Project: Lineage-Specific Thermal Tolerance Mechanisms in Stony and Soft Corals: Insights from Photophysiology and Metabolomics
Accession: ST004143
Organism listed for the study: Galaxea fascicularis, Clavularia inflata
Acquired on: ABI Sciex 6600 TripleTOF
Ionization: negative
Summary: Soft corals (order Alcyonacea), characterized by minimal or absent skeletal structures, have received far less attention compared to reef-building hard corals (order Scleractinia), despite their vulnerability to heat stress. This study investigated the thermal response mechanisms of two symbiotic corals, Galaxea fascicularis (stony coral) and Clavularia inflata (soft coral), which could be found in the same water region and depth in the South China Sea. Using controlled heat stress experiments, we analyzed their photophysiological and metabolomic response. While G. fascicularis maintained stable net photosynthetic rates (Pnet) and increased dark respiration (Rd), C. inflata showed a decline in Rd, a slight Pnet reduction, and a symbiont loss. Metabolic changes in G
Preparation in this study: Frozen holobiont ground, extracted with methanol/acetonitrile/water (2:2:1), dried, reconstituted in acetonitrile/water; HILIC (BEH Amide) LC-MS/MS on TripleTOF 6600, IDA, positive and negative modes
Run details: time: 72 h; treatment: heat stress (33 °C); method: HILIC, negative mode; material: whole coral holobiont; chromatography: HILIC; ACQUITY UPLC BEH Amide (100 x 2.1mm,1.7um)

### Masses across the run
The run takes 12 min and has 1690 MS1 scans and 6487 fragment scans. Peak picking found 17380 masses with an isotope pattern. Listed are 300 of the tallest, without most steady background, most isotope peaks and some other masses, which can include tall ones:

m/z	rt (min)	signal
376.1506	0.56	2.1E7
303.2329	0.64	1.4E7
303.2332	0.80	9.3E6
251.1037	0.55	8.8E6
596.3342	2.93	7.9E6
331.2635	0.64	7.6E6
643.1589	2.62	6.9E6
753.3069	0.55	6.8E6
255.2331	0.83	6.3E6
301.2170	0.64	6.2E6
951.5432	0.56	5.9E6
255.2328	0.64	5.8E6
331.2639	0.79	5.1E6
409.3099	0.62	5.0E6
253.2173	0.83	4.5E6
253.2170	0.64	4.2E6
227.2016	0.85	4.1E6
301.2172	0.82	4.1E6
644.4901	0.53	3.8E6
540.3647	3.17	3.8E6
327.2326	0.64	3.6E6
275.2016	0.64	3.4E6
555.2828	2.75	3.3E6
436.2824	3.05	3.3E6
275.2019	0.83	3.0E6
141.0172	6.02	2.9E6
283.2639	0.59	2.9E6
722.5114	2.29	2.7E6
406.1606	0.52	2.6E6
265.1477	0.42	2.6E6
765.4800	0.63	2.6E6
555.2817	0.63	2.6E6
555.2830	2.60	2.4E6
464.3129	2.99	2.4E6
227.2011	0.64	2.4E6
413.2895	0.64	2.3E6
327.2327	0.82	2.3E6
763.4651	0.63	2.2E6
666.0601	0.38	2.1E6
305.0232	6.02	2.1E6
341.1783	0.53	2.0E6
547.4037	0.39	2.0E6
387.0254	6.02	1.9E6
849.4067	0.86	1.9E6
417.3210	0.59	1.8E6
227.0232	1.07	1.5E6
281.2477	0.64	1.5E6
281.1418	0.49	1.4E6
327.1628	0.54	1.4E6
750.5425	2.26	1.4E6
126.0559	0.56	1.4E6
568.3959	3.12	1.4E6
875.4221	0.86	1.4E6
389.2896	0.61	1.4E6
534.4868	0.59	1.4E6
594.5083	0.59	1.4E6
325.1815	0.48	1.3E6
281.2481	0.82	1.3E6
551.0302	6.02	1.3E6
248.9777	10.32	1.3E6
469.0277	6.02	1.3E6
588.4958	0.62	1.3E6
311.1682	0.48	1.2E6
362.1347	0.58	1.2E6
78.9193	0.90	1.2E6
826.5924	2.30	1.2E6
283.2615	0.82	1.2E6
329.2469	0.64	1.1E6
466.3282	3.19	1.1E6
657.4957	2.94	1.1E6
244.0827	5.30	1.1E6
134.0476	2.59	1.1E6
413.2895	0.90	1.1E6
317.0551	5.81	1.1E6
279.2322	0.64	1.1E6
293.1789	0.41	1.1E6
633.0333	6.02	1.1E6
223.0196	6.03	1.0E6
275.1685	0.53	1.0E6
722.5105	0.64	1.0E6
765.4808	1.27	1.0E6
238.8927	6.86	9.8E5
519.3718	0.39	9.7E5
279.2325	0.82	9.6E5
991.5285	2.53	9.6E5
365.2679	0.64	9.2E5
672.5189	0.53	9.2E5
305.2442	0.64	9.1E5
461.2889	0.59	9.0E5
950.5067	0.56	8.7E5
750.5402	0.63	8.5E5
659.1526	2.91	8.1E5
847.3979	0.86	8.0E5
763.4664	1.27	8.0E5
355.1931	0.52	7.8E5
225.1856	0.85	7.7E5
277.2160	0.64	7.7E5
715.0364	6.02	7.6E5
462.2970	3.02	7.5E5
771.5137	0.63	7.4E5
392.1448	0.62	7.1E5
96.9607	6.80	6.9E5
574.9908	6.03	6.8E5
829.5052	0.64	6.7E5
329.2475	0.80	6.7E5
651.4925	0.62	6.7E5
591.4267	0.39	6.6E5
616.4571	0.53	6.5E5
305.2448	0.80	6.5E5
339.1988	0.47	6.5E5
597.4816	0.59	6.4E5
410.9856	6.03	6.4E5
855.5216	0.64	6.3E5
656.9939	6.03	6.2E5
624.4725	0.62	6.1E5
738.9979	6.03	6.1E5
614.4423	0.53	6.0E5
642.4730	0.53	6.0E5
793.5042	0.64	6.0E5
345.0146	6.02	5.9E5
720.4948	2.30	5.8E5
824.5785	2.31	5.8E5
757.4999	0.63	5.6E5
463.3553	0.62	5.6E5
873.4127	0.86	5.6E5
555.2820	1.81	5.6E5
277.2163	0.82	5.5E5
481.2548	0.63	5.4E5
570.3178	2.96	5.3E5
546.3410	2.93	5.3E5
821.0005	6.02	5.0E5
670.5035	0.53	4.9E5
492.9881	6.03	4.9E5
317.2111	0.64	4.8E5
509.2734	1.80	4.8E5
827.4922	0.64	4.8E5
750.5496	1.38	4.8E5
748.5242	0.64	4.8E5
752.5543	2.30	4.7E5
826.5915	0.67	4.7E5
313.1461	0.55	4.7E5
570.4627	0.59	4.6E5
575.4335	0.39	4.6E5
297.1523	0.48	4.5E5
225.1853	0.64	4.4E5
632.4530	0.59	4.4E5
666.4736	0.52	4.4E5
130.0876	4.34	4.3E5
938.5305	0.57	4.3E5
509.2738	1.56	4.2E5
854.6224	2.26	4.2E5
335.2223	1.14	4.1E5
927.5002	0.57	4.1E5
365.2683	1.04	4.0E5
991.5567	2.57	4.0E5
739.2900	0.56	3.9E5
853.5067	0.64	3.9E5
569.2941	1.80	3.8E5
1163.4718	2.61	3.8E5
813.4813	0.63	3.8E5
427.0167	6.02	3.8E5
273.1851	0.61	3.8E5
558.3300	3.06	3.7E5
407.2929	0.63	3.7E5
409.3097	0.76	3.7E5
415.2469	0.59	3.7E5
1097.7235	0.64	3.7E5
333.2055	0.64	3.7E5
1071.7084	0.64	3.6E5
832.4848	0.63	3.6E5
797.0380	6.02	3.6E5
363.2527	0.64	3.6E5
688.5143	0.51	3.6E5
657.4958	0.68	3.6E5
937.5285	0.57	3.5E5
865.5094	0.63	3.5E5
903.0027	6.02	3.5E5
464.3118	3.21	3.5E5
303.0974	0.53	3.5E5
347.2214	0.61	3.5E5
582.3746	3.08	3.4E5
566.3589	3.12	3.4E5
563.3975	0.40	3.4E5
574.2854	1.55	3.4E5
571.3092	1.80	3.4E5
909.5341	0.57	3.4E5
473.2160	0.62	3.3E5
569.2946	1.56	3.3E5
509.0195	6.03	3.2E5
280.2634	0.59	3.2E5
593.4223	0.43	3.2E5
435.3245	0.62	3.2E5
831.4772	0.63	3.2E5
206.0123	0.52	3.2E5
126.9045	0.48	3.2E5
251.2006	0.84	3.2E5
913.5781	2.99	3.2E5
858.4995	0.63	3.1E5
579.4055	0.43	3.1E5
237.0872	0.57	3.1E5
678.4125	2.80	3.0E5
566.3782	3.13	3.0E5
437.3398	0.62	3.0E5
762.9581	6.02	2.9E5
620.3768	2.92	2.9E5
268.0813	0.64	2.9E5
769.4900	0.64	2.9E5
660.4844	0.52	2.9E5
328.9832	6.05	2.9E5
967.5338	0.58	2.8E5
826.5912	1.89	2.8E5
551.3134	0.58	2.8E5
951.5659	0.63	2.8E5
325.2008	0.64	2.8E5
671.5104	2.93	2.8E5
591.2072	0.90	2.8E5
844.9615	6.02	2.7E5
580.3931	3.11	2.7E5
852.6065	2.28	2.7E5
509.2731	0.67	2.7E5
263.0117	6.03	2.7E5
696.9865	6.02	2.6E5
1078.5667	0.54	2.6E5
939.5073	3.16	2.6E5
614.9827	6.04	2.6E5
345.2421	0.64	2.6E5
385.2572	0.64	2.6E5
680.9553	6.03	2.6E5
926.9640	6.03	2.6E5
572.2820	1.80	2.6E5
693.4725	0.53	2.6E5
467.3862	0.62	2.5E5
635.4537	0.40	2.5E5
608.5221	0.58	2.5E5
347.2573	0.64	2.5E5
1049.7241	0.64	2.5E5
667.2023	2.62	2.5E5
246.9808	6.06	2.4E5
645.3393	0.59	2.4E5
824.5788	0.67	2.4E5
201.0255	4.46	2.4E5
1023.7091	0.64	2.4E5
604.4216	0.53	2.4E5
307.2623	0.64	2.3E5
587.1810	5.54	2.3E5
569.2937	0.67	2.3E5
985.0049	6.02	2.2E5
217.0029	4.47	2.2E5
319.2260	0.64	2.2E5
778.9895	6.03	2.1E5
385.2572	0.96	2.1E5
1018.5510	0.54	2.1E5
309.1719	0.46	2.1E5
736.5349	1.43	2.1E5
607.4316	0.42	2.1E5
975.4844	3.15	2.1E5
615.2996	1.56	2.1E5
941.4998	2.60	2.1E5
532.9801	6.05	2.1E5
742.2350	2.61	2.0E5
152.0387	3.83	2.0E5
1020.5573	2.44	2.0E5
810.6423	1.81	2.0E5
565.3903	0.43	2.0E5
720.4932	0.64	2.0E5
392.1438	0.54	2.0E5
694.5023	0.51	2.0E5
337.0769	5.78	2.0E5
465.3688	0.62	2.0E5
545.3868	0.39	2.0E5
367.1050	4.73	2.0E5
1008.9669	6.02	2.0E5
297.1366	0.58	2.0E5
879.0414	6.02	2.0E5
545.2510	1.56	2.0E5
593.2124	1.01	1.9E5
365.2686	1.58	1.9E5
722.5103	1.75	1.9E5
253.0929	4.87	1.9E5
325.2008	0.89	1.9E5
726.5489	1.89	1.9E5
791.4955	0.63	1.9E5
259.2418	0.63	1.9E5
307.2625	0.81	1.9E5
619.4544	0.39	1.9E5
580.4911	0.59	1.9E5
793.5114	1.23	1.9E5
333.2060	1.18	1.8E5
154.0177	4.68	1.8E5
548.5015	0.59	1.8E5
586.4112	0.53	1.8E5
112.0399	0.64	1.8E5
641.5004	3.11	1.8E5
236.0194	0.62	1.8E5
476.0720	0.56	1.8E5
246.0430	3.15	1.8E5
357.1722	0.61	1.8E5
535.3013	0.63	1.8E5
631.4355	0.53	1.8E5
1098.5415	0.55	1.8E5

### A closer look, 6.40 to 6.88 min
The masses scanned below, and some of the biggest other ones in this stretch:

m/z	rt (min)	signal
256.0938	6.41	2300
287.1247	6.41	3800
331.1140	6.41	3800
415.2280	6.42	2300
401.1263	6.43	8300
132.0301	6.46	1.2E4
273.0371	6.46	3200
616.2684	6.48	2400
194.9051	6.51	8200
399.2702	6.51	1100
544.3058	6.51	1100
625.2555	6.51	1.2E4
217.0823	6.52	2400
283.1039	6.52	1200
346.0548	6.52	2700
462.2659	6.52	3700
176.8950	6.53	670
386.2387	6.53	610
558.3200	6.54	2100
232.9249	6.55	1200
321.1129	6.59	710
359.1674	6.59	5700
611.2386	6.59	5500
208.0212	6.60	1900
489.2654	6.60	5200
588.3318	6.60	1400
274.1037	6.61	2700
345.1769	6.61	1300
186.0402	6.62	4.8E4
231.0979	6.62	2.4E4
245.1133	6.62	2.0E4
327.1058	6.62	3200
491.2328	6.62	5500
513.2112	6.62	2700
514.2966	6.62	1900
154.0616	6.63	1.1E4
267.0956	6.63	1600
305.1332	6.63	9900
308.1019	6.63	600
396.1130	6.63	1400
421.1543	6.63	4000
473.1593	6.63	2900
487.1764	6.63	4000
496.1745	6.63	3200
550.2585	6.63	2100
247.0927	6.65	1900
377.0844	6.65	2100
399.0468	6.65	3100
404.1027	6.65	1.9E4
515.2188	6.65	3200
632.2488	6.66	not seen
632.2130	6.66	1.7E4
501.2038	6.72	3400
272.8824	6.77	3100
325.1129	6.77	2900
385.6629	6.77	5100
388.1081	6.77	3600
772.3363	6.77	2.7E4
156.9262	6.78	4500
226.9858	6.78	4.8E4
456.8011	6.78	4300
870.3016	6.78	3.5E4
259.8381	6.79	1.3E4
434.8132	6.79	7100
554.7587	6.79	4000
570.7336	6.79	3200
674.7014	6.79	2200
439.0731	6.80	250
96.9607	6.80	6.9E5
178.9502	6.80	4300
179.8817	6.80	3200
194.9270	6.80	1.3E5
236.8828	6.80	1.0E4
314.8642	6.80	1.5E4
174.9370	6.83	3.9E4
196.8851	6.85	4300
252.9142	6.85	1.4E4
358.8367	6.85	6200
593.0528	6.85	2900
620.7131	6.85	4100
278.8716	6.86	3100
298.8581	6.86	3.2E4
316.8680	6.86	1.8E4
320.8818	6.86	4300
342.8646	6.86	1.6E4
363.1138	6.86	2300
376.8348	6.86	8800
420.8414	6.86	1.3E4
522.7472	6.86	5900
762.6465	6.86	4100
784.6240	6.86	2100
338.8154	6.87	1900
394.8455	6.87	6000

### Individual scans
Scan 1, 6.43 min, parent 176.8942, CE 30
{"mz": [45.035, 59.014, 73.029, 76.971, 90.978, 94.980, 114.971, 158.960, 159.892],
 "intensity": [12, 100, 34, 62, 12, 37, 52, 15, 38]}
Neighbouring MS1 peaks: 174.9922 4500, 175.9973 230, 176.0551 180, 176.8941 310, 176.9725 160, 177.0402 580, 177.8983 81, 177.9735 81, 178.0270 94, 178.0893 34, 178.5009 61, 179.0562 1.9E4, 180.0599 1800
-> Likely inorganic or metal-containing ion. The spectrum may be mixed.

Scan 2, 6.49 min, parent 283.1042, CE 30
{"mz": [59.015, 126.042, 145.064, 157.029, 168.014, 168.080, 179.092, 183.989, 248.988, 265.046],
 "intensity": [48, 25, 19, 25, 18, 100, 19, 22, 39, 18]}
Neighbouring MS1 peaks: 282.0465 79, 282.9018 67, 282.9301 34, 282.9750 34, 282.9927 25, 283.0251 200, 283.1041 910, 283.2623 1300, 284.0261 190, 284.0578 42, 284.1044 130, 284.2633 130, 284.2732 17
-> Likely formula C11H16N4O5 ([M-H]-, ion C11H15N4O5-). Likely class: Carboxylic acids and derivatives. This scan alone may not settle the call. The spectrum may be mixed.
Possible structures for C11H16N4O5 [M-H]- (probability):
  Cn1cnc(CC(NC(=O)C(N)CC(=O)O)C(=O)O)c1 (in silico), p=0.10
  Cn1cncc1CC(NC(=O)C(N)CC(=O)O)C(=O)O (in silico), p=0.03
  something else, p=0.87
Fragment ions:
  59.015 C2H3O2-
  126.042 C2H8NO5-

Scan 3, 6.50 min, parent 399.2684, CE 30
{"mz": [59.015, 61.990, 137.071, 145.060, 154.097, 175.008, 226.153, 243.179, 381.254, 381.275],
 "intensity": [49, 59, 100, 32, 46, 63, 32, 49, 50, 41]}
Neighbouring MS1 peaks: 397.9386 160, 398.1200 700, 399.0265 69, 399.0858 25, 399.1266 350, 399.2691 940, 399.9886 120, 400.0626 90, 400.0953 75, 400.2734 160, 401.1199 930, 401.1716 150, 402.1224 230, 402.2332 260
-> Ranked ion formulas (unconfirmed): C21H39N2O3S- 0.12. By mass alone: 59.015 C2H3O2-.

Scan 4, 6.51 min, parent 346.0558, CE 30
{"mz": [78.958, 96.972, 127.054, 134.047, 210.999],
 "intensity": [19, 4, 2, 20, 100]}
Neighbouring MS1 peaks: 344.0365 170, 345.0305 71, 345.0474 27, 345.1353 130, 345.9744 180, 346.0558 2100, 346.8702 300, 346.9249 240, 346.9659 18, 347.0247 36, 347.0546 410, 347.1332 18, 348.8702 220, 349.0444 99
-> Ion formula C10H13N5O7P-; adduct and structure open. This scan alone may not settle the call.

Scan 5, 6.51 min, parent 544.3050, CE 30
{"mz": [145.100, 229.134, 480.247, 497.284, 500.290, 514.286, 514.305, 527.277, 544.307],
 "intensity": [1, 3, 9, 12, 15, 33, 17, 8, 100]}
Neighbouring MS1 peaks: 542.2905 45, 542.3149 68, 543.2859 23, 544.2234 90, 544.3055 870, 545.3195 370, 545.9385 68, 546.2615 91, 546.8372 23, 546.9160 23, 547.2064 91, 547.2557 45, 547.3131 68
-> Ranked ion formulas (unconfirmed): C26H46N3O7S- 0.24. Mass differences fit NH3 to 527.277.

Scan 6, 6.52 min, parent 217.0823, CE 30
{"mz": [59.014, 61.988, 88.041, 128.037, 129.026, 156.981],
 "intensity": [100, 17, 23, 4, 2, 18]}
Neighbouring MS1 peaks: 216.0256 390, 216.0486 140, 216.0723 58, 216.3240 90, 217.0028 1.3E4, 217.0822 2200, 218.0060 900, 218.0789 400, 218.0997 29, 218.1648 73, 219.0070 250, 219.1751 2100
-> Tentative composition C8H13N2O5-. The spectrum may be mixed.
Fragment ions:
  59.014 C2H3O2-
  88.041 C3H6NO2-

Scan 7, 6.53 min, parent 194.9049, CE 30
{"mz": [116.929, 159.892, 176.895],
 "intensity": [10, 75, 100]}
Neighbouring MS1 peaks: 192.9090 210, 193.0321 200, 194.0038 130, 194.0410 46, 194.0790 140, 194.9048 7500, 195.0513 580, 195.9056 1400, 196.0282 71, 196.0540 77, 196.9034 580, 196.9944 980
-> Likely inorganic or metal-containing ion.

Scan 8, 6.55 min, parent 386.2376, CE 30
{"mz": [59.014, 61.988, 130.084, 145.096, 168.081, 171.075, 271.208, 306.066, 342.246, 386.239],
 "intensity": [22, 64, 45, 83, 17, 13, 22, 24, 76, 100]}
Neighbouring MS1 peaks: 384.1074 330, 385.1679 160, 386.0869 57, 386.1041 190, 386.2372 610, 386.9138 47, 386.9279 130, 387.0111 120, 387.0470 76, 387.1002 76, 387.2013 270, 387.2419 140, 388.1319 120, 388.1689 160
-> Mass differences fit CO2 to 342.246. By mass alone: 145.096 C6H13N2O2-, 59.014 C2H3O2-.

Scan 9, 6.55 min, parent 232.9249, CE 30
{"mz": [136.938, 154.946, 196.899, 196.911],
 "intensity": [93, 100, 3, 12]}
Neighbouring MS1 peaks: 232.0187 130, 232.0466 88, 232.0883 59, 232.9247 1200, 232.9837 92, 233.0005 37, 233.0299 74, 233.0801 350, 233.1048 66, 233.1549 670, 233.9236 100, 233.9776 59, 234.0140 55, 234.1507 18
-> Likely inorganic or metal-containing ion. The spectrum may be mixed.

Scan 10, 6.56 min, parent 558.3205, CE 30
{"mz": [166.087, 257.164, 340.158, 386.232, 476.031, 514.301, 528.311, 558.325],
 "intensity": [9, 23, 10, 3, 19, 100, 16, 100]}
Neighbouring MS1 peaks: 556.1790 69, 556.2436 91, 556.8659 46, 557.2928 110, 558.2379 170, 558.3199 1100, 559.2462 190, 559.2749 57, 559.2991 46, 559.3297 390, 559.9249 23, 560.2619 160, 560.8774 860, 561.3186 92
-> Ranked ion formulas (unconfirmed): C35H44NO5- 0.16. Mass differences fit CH2O to 528.311.

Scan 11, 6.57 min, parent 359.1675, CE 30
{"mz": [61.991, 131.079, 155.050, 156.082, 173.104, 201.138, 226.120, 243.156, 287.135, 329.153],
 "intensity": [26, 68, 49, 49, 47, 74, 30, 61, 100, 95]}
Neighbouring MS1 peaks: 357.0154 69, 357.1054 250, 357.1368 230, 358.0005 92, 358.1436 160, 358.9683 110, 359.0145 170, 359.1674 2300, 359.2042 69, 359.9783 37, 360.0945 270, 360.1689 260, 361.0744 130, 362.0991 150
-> Ion formula C13H23N6O6-; adduct and structure open.
Fragment ions:
  173.104 C6H13N4O2-
  226.120 C10H16N3O3-
  243.156 C9H19N6O2-
  287.135 C11H19N4O5-
  329.153 C12H21N6O5-

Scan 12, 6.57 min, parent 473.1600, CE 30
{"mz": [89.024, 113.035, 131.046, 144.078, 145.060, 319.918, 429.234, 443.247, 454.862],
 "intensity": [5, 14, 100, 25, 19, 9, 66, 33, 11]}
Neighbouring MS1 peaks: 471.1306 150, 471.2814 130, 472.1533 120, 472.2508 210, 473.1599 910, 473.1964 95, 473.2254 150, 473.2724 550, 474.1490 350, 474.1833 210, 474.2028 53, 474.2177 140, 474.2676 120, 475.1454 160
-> Likely formula C13H24N6O6 ([M+CF3COO]-, ion C15H24F3N6O8-). Likely class: Polypeptides. This ion alone may not settle the call.
Fragment ions:
  89.024 C3H5O3-
  131.046 C4H7N2O3-
  144.078 C5H10N3O2-

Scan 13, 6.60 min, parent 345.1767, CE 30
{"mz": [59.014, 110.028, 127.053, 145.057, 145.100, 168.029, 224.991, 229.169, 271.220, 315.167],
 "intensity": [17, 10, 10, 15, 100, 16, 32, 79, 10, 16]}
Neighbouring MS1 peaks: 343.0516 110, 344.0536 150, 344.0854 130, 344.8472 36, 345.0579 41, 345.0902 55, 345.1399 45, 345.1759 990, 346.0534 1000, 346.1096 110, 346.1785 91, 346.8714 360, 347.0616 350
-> Likely formula C14H26N4O6 ([M-H]-, ion C14H25N4O6-). This scan alone may not settle the call.
Possible structures for C14H26N4O6 [M-H]- (probability):
  CC(=O)NC(C)C(=O)NC(CO)C(=O)NC(CCCCN)C(=O)O (in silico), p=0.13
  something else, p=0.87
Fragment ions:
  59.014 C2H3O2-
  127.053 C5H7N2O2-
  145.100 C11H13-
  168.029 C7H6NO4-
  229.169 C10H21N4O2-
  315.167 C13H23N4O5-

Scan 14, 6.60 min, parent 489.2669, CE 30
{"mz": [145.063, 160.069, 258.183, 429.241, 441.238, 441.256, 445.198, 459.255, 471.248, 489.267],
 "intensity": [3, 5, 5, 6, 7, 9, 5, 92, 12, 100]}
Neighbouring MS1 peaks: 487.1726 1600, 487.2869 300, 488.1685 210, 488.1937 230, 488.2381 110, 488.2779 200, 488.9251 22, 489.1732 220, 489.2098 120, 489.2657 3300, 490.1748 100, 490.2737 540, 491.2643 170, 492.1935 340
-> Likely formula C20H38N6O8 ([M-H]-, ion C20H37N6O8-).
Fragment ions:
  429.241 C18H33N6O6-
  459.255 C19H35N6O7-
  489.267 precursor

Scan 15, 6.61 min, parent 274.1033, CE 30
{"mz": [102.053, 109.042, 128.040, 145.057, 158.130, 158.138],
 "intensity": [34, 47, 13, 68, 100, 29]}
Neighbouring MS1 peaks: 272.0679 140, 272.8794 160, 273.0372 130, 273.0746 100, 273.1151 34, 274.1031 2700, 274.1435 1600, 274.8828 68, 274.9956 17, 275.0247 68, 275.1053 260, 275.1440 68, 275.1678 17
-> Ion formula C10H16N3O6-; adduct and structure open. This scan alone may not settle the call. Some main peaks are unassigned, so the spectrum may be mixed.

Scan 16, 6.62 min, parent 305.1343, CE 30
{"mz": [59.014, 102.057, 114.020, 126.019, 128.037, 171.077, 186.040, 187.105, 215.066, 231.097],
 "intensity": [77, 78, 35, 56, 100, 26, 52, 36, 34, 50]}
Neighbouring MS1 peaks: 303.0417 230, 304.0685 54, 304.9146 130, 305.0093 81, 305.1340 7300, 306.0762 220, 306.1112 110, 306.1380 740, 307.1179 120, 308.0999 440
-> Likely formula C10H18N2O5 ([M+CH3COO]-, ion C12H21N2O7-). This ion alone may not settle the call.
Fragment ions:
  59.014 C2H3O2-
  102.057 C4H8NO2-
  114.020 C4H4NO3-
  126.019 C5H4NO3-
  128.037 C5H6NO3-
  171.077 C7H11N2O3-
  186.040 C7H8NO5-
  215.066 C8H11N2O5-
  231.097 C9H15N2O5-

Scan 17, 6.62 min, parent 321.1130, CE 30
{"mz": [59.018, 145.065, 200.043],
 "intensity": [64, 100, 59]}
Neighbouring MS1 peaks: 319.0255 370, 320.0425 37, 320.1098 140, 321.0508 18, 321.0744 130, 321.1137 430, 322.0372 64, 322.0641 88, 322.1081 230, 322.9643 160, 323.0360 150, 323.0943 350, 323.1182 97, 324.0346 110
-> Tentative composition C20H17O4-. Some main peaks are unassigned, so the spectrum may be mixed.

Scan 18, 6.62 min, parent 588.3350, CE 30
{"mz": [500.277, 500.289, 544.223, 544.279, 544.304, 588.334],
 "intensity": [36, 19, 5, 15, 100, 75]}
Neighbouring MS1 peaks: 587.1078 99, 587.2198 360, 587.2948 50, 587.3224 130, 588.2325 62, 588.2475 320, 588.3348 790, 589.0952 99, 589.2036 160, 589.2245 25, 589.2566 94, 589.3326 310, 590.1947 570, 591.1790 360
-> Ranked ion formulas (unconfirmed): C36H46NO6- 0.10.

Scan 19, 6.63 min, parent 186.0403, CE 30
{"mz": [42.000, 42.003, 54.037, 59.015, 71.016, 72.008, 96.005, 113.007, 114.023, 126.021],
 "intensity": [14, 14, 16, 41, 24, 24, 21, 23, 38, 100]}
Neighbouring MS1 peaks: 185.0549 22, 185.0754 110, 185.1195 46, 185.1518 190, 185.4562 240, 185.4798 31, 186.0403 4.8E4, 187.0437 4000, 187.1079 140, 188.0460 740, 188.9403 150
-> Tentative composition C7H8NO5-.
Fragment ions:
  42.000 CNO-
  59.015 C2H3O2-
  72.008 C2H2NO2-
  126.021 C5H4NO3-

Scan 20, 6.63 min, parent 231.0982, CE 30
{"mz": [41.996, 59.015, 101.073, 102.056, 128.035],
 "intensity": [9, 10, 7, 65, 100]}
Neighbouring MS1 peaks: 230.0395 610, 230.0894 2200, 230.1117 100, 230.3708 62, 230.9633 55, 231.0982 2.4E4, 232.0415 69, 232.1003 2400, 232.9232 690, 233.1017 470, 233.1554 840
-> Ion formula C9H15N2O5-; adduct and structure open. Likely class: Carboxylic acids and derivatives.
Fragment ions:
  59.015 C2H3O2-
  101.073 C4H9N2O-
  102.056 C4H8NO2-
  128.035 C5H6NO3-

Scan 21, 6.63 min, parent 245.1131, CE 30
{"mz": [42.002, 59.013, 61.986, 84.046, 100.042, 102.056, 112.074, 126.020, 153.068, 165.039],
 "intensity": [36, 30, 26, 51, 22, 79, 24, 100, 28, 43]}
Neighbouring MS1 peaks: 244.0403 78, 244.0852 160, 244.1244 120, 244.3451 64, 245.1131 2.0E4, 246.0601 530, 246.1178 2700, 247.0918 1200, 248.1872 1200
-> Comes out with scan 16, and together they fit one molecule, C10H18N2O5, as [M+CH3COO]- there and [M-H]- here. The ion is then C10H17N2O5-.
Fragment ions:
  59.013 C2H3O2-
  84.046 C4H6NO-
  100.042 C4H6NO2-
  102.056 C4H8NO2-
  126.020 C5H4NO3-
  153.068 C7H9N2O2-

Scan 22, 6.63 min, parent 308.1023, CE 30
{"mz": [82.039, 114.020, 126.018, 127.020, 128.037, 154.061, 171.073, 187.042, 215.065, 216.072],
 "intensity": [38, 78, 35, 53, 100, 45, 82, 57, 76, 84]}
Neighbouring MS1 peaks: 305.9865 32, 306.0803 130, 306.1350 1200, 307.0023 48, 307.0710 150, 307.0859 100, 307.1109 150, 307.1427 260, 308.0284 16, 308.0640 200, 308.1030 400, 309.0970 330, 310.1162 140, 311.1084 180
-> Ranked ion formulas (unconfirmed): C9H18N5O5S- 0.11. Mass differences fit C6H12O6 to 128.037. By mass alone: 114.020 C4H4NO3-, 82.039 C3H4N3-.

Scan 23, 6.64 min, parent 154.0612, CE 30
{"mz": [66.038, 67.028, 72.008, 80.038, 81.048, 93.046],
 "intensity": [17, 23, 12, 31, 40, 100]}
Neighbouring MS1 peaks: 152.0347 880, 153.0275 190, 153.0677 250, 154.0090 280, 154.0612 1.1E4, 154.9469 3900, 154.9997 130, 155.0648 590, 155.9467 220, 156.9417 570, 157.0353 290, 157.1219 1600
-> Ion formula C6H8N3O2-; adduct and structure open.
Fragment ions:
  67.028 C3H3N2-
  72.008 C2H2NO2-
  93.046 C5H5N2-

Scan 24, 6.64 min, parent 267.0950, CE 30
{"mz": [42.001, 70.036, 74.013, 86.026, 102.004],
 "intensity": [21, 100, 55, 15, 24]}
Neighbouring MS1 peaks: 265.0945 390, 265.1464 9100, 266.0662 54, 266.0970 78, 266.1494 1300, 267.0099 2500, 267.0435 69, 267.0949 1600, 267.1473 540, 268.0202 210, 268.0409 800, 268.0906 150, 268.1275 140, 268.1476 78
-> Comes out with scan 16, and together they fit one molecule, C10H18N2O5, as [M+CH3COO]- there and [M+Na-2H]- here. The ion is then C10H16N2NaO5-.

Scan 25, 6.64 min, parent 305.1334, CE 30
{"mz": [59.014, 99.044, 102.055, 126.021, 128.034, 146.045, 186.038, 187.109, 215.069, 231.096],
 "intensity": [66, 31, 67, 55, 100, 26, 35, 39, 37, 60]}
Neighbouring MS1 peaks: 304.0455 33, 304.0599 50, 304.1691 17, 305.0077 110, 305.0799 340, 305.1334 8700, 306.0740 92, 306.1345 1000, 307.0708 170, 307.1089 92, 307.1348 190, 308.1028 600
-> Likely formula C10H18N2O5 ([M+CH3COO]-, ion C12H21N2O7-). This ion alone may not settle the call.
Fragment ions:
  59.014 C2H3O2-
  99.044 C5H7O2-
  102.055 C4H8NO2-
  126.021 C5H4NO3-
  128.034 C5H6NO3-
  146.045 C5H8NO4-
  187.109 C8H15N2O3-
  215.069 C8H11N2O5-
  231.096 C9H15N2O5-

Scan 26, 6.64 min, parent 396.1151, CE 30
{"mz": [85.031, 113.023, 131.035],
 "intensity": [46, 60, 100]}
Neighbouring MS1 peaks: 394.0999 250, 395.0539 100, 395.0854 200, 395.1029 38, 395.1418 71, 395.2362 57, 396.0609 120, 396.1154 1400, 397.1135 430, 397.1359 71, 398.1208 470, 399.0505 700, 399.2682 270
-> Tentative composition C14H22NO12-.
Possible structures for C14H23NO12 [M-H]- (probability):
  beta-GlcpA-(1->3)-GalpNAc, CC(=O)NC1C(O)OC(CO)C(O)C1OC1OC(C(=O)O)C(O)C(O)C1O, p=0.37
  something else, p=0.63
Fragment ions:
  85.031 C4H5O2-
  113.023 C5H5O3-
  131.035 C5H7O4-

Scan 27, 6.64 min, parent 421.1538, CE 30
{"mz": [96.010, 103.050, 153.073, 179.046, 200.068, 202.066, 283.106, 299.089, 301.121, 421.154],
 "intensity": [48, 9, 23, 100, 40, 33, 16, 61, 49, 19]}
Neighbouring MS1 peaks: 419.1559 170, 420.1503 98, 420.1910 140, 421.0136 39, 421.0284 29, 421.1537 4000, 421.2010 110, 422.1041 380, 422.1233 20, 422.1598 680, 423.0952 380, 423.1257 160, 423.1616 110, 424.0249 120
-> Ranked ion formulas (unconfirmed): C19H25N4O5S- 0.20. By mass alone: 103.050 C3H7N2O2-, 96.010 C4H2NO2-.

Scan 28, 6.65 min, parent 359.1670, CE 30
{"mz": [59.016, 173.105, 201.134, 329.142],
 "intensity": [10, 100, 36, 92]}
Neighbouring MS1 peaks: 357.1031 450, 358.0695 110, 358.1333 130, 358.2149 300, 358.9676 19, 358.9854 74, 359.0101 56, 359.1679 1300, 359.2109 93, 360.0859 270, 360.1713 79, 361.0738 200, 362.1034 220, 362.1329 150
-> Likely formula C13H24N6O6 ([M-H]-, ion C13H23N6O6-). This scan alone may not settle the call.
Fragment ions:
  173.105 C6H13N4O2-
  201.134 C8H17N4O2-

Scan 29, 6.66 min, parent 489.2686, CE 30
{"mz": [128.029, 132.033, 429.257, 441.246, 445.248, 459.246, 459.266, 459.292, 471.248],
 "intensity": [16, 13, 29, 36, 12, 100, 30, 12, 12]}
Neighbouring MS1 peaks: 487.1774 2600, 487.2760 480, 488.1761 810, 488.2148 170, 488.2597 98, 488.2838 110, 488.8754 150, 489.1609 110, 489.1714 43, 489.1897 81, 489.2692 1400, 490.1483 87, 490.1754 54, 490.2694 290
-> Tentative composition C20H37N6O8-. This scan alone may not settle the call.

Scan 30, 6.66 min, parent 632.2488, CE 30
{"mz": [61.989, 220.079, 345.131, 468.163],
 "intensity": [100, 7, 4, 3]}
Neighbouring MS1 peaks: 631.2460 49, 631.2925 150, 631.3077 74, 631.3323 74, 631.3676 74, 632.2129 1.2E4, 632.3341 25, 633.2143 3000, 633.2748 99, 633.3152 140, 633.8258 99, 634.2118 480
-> Ranked ion formulas (unconfirmed): C32H42NO10S- 0.12.

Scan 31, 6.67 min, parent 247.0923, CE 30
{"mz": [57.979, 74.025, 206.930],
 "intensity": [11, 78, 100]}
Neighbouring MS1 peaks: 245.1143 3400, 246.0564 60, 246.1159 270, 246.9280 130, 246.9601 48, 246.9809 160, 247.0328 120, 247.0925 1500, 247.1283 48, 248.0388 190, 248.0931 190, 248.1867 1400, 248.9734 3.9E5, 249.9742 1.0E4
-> Tentative composition C9H15N2O6-. This scan alone may not settle the call. Some main peaks are unassigned, so the spectrum may be mixed.

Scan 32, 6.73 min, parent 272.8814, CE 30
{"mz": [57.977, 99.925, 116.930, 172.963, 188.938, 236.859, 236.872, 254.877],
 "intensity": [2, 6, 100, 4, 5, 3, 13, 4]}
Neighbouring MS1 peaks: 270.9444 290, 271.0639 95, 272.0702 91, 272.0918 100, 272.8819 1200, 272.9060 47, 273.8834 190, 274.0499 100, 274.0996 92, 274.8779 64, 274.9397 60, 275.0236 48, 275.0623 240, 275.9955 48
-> Likely inorganic or metal-containing ion. This scan alone may not settle the call.

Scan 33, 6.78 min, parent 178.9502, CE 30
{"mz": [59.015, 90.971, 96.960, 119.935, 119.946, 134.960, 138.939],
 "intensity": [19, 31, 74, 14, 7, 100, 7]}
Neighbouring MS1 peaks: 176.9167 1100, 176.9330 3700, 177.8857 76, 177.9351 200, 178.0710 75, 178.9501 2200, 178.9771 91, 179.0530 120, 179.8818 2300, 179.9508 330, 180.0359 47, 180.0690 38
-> Likely inorganic or metal-containing ion.

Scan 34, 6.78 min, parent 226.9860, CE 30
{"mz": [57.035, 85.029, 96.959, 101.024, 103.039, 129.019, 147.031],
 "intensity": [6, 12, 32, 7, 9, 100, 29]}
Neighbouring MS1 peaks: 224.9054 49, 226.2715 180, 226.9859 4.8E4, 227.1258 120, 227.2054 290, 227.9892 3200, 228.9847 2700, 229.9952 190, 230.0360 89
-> Tentative composition C5H7O8S-.
Fragment ions:
  57.035 C3H5O-
  85.029 C4H5O2-
  96.959 HO4S-
  101.024 C4H5O3-
  103.039 C4H7O3-
  129.019 C5H5O4-
  147.031 C5H7O5-

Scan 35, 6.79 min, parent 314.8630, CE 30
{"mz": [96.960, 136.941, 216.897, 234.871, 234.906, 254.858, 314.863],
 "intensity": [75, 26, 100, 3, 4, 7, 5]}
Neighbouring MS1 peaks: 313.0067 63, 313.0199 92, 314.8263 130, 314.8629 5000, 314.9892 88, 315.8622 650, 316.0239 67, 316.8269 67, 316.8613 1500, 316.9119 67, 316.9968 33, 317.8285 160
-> Likely inorganic or metal-containing ion.

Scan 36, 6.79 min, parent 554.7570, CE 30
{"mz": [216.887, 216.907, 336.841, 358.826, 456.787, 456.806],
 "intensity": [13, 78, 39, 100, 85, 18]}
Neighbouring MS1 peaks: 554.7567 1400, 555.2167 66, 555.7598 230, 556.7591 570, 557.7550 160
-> Likely inorganic or metal-containing ion.

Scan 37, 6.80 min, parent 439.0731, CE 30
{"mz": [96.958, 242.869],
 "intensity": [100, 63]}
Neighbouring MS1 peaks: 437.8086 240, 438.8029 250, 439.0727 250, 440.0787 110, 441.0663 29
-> Likely inorganic or metal-containing ion. This scan alone may not settle the call.

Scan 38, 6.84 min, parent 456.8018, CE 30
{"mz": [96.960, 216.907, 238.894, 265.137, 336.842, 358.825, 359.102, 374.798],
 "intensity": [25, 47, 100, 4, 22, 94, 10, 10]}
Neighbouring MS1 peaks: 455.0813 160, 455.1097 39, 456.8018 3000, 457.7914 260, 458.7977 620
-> Likely inorganic or metal-containing ion. This scan alone may not settle the call.

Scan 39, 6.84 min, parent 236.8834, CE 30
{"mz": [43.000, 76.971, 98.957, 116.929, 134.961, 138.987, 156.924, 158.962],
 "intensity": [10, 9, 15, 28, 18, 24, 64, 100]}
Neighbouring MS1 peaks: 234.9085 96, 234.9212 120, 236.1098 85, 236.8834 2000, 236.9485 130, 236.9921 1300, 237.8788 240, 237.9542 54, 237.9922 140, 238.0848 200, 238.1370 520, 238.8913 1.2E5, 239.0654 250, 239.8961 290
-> Tentative composition CHO8S3-. This ion alone may not settle the call. Some main peaks are unassigned, so the spectrum may be mixed.

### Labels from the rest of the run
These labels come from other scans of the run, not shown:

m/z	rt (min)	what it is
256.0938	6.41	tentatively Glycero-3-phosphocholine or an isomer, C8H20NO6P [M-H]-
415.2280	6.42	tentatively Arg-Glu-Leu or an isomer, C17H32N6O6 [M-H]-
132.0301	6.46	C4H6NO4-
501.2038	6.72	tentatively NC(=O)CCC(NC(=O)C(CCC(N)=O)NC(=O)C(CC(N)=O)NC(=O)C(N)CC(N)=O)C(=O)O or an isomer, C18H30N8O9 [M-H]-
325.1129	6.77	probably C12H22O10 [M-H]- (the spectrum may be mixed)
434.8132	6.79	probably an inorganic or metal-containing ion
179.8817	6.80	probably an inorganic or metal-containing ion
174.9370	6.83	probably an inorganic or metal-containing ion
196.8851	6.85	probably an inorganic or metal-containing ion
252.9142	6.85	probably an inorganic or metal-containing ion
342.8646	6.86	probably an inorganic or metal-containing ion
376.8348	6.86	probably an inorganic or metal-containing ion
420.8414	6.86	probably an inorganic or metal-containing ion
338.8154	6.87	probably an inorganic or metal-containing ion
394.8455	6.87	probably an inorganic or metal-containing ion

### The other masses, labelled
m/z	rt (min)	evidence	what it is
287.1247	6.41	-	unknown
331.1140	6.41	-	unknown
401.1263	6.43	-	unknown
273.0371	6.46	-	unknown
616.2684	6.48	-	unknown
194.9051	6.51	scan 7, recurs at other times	probably an inorganic or metal-containing ion (perhaps background, or a peak's tail)
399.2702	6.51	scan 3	unknown
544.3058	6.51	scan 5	unknown
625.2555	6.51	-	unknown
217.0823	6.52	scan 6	tentatively C8H13N2O5- (the spectrum may be mixed)
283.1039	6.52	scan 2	probably C11H16N4O5 [M-H]- (the spectrum may be mixed)
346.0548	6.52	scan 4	probably C10H13N5O7P-
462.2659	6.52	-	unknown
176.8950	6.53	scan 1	probably an inorganic or metal-containing ion
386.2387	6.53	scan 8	unknown
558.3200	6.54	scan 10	unknown
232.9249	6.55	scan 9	probably an inorganic or metal-containing ion
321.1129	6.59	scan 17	tentatively C20H17O4- (the spectrum may be mixed)
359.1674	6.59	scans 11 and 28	probably C13H24N6O6 [M-H]-
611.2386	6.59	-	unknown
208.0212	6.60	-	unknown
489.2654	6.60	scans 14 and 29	probably C20H38N6O8 [M-H]-
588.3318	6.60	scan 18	unknown
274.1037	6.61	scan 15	probably C10H16N3O6- (the spectrum may be mixed)
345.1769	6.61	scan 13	probably C14H26N4O6 [M-H]-
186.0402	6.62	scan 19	tentatively C7H8NO5-
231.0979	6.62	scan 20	C9H15N2O5-
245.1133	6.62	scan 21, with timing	probably [M-H]- of the molecule that gives 305.1332 (C10H18N2O5)
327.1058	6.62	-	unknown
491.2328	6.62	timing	probably [2M-H]- of the molecule that gives 305.1332 (C10H18N2O5)
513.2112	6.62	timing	probably [2M+Na-2H]- of the molecule that gives 305.1332 (C10H18N2O5)
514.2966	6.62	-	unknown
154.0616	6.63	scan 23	C6H8N3O2-
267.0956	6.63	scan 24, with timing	probably [M+Na-2H]- of the molecule that gives 305.1332 (C10H18N2O5)
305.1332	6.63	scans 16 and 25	probably C10H18N2O5 [M+CH3COO]-
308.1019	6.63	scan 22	unknown
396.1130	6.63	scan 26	tentatively C14H22NO12-
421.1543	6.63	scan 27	unknown
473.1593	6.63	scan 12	probably C13H24N6O6 [M+CF3COO]-
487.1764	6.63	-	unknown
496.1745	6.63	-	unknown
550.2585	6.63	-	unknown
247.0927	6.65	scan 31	tentatively C9H15N2O6- (the spectrum may be mixed)
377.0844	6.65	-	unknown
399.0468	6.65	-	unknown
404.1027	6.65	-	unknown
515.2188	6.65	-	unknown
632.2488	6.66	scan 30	unknown
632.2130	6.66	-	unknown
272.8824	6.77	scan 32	probably an inorganic or metal-containing ion
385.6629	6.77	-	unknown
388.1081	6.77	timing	probably [M+NO3]- of the molecule that gives 325.1129 (C12H22O10)
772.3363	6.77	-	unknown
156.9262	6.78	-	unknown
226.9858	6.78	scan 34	tentatively C5H7O8S-
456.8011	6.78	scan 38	probably an inorganic or metal-containing ion
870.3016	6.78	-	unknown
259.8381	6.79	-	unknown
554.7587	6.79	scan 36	probably an inorganic or metal-containing ion
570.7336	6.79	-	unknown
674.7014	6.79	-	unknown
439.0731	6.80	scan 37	probably an inorganic or metal-containing ion
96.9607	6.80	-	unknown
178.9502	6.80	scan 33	probably an inorganic or metal-containing ion
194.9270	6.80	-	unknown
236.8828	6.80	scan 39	tentatively CHO8S3- (the spectrum may be mixed)
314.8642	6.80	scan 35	probably an inorganic or metal-containing ion
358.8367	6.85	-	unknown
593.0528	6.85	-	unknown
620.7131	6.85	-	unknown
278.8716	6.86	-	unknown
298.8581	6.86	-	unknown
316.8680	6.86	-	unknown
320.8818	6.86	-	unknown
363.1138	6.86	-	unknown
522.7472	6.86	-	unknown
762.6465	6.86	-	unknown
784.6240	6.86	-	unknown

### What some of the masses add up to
- At 6.63 min, 5 masses probably come from one molecule, C10H18N2O5: 305.1332 [M+CH3COO]-, 245.1133 [M-H]-, 267.0956 [M+Na-2H]-, 491.2328 [2M-H]- and 513.2112 [2M+Na-2H]-.
- At 6.77 min, 2 masses probably come from one molecule, C12H22O10: 325.1129 [M-H]- and 388.1081 [M+NO3]-.